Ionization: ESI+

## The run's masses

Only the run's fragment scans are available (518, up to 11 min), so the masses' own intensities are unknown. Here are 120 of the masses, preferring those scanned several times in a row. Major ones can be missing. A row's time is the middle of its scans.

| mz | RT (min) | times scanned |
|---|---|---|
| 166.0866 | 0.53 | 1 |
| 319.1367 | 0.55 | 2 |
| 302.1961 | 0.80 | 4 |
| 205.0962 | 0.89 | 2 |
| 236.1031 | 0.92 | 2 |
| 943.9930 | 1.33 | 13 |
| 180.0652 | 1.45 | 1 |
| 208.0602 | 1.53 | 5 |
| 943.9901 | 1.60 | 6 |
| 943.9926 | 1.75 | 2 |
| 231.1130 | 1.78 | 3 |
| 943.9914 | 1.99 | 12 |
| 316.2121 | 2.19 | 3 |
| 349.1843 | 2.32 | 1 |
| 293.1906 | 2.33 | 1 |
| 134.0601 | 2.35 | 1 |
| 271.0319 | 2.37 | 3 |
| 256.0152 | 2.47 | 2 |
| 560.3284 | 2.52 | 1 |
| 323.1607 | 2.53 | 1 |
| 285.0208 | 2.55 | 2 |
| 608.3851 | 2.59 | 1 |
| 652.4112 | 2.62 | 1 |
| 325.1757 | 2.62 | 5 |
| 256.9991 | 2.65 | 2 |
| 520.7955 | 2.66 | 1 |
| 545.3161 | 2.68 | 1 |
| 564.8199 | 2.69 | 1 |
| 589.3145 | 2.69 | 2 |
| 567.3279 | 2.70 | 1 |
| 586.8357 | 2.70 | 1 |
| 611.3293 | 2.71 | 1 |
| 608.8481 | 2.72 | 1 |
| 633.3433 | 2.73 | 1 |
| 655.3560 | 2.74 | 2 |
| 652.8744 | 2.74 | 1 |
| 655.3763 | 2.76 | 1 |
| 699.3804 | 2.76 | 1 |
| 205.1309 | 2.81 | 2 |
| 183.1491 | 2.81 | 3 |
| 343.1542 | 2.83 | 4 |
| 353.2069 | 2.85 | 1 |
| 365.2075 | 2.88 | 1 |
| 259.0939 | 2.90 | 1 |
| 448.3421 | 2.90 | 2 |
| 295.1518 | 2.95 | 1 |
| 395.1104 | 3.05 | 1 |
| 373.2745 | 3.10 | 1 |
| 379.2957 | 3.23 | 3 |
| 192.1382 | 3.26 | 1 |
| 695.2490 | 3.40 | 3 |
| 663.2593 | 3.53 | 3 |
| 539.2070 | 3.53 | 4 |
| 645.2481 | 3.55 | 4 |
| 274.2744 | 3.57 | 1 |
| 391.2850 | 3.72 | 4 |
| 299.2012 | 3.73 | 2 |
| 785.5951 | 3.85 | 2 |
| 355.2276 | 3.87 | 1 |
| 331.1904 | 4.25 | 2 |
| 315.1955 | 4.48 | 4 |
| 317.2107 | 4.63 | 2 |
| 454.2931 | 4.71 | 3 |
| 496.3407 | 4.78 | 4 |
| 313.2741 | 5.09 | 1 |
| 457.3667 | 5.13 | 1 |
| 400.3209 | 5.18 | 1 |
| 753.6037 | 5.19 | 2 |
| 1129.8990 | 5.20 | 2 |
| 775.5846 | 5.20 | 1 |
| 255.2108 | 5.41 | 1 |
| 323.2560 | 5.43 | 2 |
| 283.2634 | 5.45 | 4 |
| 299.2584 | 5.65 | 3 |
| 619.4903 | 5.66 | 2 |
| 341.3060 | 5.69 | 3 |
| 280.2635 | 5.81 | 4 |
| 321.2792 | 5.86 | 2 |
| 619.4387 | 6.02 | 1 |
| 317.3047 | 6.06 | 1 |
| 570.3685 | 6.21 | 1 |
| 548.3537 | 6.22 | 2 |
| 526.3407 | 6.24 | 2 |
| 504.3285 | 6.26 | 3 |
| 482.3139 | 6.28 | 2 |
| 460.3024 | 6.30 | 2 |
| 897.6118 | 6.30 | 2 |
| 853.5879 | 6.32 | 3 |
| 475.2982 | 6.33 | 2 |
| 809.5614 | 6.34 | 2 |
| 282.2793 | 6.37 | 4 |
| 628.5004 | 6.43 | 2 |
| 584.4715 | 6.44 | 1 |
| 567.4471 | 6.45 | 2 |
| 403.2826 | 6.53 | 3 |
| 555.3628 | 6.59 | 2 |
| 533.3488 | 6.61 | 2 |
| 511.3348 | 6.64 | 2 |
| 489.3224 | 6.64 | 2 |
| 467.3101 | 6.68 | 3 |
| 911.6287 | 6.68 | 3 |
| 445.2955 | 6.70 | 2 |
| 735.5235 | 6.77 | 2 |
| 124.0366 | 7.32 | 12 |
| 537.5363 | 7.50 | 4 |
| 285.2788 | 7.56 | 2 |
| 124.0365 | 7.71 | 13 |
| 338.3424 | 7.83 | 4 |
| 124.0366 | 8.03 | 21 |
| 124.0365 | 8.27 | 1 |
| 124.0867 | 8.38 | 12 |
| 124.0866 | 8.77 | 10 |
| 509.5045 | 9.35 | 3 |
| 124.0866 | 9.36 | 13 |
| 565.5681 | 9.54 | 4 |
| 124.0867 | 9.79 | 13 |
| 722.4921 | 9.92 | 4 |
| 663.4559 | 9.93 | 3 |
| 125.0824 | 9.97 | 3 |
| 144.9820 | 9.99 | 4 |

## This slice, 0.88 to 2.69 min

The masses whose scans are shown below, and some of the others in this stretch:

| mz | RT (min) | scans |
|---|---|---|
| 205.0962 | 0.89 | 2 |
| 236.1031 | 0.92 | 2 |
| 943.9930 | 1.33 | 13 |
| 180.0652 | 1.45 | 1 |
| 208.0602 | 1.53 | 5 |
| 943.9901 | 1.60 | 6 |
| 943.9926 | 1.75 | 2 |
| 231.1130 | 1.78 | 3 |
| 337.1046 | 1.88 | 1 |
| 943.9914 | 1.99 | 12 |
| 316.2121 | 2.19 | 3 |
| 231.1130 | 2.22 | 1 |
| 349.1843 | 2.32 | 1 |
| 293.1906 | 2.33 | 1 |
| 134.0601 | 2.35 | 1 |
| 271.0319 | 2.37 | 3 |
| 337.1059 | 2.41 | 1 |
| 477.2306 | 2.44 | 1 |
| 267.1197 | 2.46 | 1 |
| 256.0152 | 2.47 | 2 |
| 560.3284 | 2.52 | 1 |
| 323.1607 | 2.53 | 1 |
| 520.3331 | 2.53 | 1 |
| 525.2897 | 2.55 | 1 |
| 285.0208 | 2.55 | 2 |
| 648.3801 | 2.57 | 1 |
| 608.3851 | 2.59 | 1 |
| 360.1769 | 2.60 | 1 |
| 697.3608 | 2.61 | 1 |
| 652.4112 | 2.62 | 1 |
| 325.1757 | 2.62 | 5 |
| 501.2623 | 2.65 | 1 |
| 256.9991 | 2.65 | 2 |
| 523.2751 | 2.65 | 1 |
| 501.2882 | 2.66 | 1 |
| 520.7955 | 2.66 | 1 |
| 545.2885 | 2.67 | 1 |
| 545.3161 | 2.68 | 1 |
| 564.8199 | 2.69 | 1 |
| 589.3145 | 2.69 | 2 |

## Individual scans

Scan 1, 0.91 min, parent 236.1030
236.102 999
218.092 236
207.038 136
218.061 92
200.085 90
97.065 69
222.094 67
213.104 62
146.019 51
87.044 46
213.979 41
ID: Best ion formula, uncertain: C11H14N3O3+. A better scan would help confirm this.

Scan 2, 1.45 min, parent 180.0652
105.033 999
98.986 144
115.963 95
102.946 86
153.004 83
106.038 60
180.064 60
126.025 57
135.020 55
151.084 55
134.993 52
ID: Best ion formula, uncertain: C9H10NO3+.
Peak formulas, by exact mass: 105.033 = C7H5O+ loss of C2H5NO2 | 180.064 = C9H10NO3+ precursor

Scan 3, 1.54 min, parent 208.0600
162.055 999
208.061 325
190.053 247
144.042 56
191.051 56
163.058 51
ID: C10H10NO4+; most likely C10H9NO4 as [M+H]+. No structure assigned. A better scan would help confirm this.
Peak formulas, by exact mass: 162.055 = C9H8NO2+ loss of CH2O2 | 208.061 = C10H10NO4+ precursor

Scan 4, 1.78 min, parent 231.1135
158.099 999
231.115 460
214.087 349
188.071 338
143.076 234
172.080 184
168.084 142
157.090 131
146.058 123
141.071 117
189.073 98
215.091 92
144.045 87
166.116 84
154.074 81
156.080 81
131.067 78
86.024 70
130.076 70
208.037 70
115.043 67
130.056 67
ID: C13H15N2O2+; most likely C13H14N2O2 as [M+H]+. No structure assigned. Much of the strong signal is not assigned to this ion.

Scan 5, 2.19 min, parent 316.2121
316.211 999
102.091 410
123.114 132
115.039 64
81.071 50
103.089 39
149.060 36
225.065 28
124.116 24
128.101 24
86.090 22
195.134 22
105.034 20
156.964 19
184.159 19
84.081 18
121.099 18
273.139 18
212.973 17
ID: C16H30NO5+; most likely C16H29NO5 as [M+H]+. No structure assigned. A better scan would help confirm this.
Structure candidates for C16H29NO5 [M+H]+, most likely first: COC(=O)CCC(=O)OCCN1C(C)(C)CC(O)CC1(C)C: 17% | COC(=O)CCC(=O)OC1CC(C)(C)N(CCO)C(C)(C)C1 (in silico): 4% | other: 79%
Peak formulas, by exact mass: 81.071 = C6H9+ | 84.081 = C5H10N+ | 102.091 = C5H12NO+ | 105.034 = C7H5O+ | 115.039 = C5H7O3+ | 149.060 = C9H9O2+ | 316.211 = C16H30NO5+ precursor

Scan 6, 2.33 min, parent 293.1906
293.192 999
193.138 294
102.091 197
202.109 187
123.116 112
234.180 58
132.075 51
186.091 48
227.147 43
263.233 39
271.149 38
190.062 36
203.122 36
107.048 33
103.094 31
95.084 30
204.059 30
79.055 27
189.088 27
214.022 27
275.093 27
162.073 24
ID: Small ions: 123.116 C9H15+, 79.055 C6H7+.

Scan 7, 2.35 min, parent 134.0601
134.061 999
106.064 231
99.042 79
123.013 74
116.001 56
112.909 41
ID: C8H8NO+; most likely C8H7NO as [M+H]+. No structure assigned.

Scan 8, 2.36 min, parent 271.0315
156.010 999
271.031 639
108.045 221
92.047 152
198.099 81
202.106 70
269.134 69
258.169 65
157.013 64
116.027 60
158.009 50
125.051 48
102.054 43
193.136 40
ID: [M+H]+ of C9H10N4O2S2; best candidate, uncertain: sulfamethizole, Cc1nnc(NS(=O)(=O)c2ccc(N)cc2)s1. Likely class: Benzene and substituted derivatives. A better scan would help confirm this.
Structure candidates for C9H10N4O2S2 [M+H]+, most likely first: sulfamethizole, Cc1nnc(NS(=O)(=O)c2ccc(N)cc2)s1: 60% | other: 40%
Peak formulas, by exact mass: 102.054 = C4H8NO2+ loss of C5H3N3S2 | 116.027 = C3H6N3S+ loss of C6H5NO2S | 156.010 = C6H6NO2S+ loss of C3H5N3S | 158.009 = C6H8NS2+ loss of C3H3N3O2 | 271.031 = C9H11N4O2S2+ precursor

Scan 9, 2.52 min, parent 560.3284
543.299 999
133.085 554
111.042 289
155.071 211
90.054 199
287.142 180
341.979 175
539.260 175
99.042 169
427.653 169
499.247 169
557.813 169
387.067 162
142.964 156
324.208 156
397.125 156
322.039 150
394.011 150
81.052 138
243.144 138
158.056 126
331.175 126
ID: Losses from the precursor: NH3 to 543.299. Small ions: 155.071 C8H11O3+, 90.054 C3H8NO2+.

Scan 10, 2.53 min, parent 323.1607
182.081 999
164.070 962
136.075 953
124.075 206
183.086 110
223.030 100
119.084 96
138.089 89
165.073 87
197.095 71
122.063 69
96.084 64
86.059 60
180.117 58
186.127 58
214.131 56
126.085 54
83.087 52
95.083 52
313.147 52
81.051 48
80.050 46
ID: Best ion formula, uncertain: C16H23N2O5+.
Peak formulas, by exact mass: 80.050 = C5H6N+ | 124.075 = C7H10NO+ loss of C9H13NO4 | 136.075 = C8H10NO+ loss of C8H13NO4 | 164.070 = C9H10NO2+ loss of C7H13NO3 | 182.081 = C9H12NO3+ loss of C7H11NO2 | 186.127 = C13H16N+ loss of C3H7NO5 | 197.095 = C14H13O+

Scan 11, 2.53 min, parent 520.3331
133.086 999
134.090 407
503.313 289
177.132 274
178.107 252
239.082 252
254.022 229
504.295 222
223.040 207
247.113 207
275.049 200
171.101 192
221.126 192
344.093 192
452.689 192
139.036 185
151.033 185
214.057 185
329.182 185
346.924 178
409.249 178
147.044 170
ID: Composition C22H50NO12+; not identified further. A better scan would help confirm this.

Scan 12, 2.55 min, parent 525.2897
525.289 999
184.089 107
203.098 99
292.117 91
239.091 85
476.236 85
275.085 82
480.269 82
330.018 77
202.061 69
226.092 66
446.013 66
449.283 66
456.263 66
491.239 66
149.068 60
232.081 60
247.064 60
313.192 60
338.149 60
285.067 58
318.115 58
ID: Composition C22H46NaO12+; not identified further. Another ion of the same compound would help confirm this.

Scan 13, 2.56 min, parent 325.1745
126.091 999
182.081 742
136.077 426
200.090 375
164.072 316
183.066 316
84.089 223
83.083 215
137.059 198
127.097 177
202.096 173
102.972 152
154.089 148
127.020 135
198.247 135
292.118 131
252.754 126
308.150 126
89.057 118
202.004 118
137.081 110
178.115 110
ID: Best ion formula, uncertain: C16H25N2O5+. A better scan would help confirm this.

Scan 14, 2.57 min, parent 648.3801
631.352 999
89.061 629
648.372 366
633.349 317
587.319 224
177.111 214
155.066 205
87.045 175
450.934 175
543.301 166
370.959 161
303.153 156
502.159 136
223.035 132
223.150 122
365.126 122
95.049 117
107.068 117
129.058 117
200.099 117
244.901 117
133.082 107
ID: Composition C28H58NO15+; not identified further. A better scan would help confirm this.

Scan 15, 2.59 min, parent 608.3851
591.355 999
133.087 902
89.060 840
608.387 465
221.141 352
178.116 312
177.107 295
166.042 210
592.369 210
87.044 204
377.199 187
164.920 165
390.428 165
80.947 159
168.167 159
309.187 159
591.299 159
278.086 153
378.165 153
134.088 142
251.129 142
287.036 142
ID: Best ion formula, uncertain: C26H58NO14+.
Peak formulas, by exact mass: 87.044 = C4H7O2+ | 89.060 = C4H9O2+ | 133.087 = C6H13O3+ | 221.141 = C13H19NO2+• | 251.129 = C14H19O4+ | 278.086 = C10H16NO8+ | 591.355 = C26H55O14+ loss of NH3 | 608.387 = C26H58NO14+ precursor

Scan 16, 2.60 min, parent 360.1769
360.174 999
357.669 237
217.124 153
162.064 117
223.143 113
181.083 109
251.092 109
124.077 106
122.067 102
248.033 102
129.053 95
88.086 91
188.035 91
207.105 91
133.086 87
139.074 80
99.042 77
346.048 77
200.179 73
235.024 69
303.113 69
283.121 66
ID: Small ions: 133.086 C6H13O3+, 88.086 C3H10N3+. Often a marker: 133.086 (polyethylene glycol unit); isomers are possible.

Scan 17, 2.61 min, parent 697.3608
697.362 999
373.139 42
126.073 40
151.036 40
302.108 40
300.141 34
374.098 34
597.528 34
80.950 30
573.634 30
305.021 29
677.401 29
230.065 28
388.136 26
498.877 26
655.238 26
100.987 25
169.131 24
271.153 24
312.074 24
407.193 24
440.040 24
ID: Best ion formula, uncertain: C32H57O16+. A better scan would help confirm this.

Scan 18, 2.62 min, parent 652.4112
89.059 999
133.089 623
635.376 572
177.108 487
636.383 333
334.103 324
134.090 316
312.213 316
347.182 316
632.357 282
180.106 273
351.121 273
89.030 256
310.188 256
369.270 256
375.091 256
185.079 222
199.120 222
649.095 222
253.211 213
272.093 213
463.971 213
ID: Best ion formula, uncertain: C28H62NO15+.

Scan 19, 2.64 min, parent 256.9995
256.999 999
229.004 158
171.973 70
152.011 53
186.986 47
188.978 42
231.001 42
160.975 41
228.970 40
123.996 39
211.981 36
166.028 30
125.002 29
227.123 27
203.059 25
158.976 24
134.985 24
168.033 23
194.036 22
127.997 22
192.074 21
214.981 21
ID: [M+H]+ of C9H6Cl2N4O; best candidate, uncertain: 3-amino-6-(2,3-dichlorophenyl)-4H-1,2,4-triazin-5-one, Nc1nnc(-c2cccc(Cl)c2Cl)c(=O)[nH]1.

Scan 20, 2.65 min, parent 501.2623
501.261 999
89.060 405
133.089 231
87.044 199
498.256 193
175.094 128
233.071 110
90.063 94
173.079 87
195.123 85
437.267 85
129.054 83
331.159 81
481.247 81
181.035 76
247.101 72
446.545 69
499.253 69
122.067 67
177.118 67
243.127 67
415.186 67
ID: Small ions: 89.060 C4H9O2+, 87.044 C4H7O2+. Often a marker: 89.060 (polyethylene glycol unit); isomers are possible.

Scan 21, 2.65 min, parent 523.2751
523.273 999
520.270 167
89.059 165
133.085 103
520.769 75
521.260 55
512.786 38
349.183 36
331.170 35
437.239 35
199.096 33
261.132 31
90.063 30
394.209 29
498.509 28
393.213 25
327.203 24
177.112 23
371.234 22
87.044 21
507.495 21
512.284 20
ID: Best ion formula, uncertain: C22H44NaO12+. Another ion of the same compound would help confirm this.

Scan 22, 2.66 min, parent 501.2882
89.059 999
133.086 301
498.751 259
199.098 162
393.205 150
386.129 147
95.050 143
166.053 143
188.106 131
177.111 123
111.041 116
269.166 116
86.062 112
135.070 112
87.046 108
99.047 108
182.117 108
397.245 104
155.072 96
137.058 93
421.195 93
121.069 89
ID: Best ion formula, uncertain: C22H45O12+. A better scan would help confirm this.

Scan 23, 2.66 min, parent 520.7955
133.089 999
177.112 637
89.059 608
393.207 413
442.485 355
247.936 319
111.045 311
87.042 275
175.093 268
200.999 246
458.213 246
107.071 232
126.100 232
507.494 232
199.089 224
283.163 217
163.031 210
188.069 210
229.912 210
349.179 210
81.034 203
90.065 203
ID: Small ions: 111.045 C6H7O2+, 107.071 C4H11O3+, 89.059 C4H9O2+, 81.034 C5H5O+. Often a marker: 89.059 (polyethylene glycol unit); isomers are possible.

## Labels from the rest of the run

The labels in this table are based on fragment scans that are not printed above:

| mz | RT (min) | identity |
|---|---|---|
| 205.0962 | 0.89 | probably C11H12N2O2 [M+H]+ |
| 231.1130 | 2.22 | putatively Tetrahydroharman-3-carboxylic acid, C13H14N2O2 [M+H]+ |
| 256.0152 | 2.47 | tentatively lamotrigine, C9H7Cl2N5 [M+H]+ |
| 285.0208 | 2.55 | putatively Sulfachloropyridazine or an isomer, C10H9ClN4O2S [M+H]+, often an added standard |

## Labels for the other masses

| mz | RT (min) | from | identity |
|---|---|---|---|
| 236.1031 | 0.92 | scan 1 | tentatively C11H14N3O3+ |
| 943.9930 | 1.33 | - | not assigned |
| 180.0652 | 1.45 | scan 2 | tentatively C9H10NO3+ |
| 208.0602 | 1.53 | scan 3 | probably C10H9NO4 [M+H]+ |
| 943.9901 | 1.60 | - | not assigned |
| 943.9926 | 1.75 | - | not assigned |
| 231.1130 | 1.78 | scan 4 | probably C13H14N2O2 [M+H]+ (the spectrum may be mixed) |
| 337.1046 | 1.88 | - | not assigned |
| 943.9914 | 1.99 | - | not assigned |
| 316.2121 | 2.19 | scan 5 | probably C16H29NO5 [M+H]+ |
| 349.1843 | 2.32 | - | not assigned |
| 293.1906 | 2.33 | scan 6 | not assigned |
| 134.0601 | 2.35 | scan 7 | probably C8H7NO [M+H]+ |
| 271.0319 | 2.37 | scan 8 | tentatively sulfamethizole, C9H10N4O2S2 [M+H]+, often an added standard |
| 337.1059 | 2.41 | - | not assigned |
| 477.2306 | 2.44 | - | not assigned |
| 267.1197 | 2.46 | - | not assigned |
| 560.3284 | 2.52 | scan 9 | not assigned |
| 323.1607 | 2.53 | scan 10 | tentatively C16H23N2O5+ |
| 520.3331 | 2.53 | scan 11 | probably C22H50NO12+ |
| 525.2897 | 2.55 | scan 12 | probably C22H46NaO12+ |
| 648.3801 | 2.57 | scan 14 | probably C28H58NO15+ |
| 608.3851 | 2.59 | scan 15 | tentatively C26H58NO14+ |
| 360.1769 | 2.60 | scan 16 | not assigned |
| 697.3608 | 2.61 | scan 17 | tentatively C32H57O16+ |
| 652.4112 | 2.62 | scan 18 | tentatively C28H62NO15+ |
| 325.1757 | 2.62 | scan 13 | tentatively C16H25N2O5+ |
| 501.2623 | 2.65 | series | probably an ethoxylated polymer, in a series with steps of C2H4O |
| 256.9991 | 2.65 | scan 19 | tentatively 3-amino-6-(2,3-dichlorophenyl)-4H-1,2,4-triazin-5-one, C9H6Cl2N4O [M+H]+ |
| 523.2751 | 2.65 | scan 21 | tentatively C22H44NaO12+ |
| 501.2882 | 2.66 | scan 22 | tentatively C22H45O12+ |
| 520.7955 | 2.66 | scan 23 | not assigned |
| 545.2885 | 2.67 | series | probably an ethoxylated polymer, in a series with steps of C2H4O |
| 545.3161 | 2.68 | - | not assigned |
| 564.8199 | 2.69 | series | probably an ethoxylated polymer, in a series with steps of C2H4O |
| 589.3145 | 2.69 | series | probably an ethoxylated polymer, in a series with steps of C2H4O |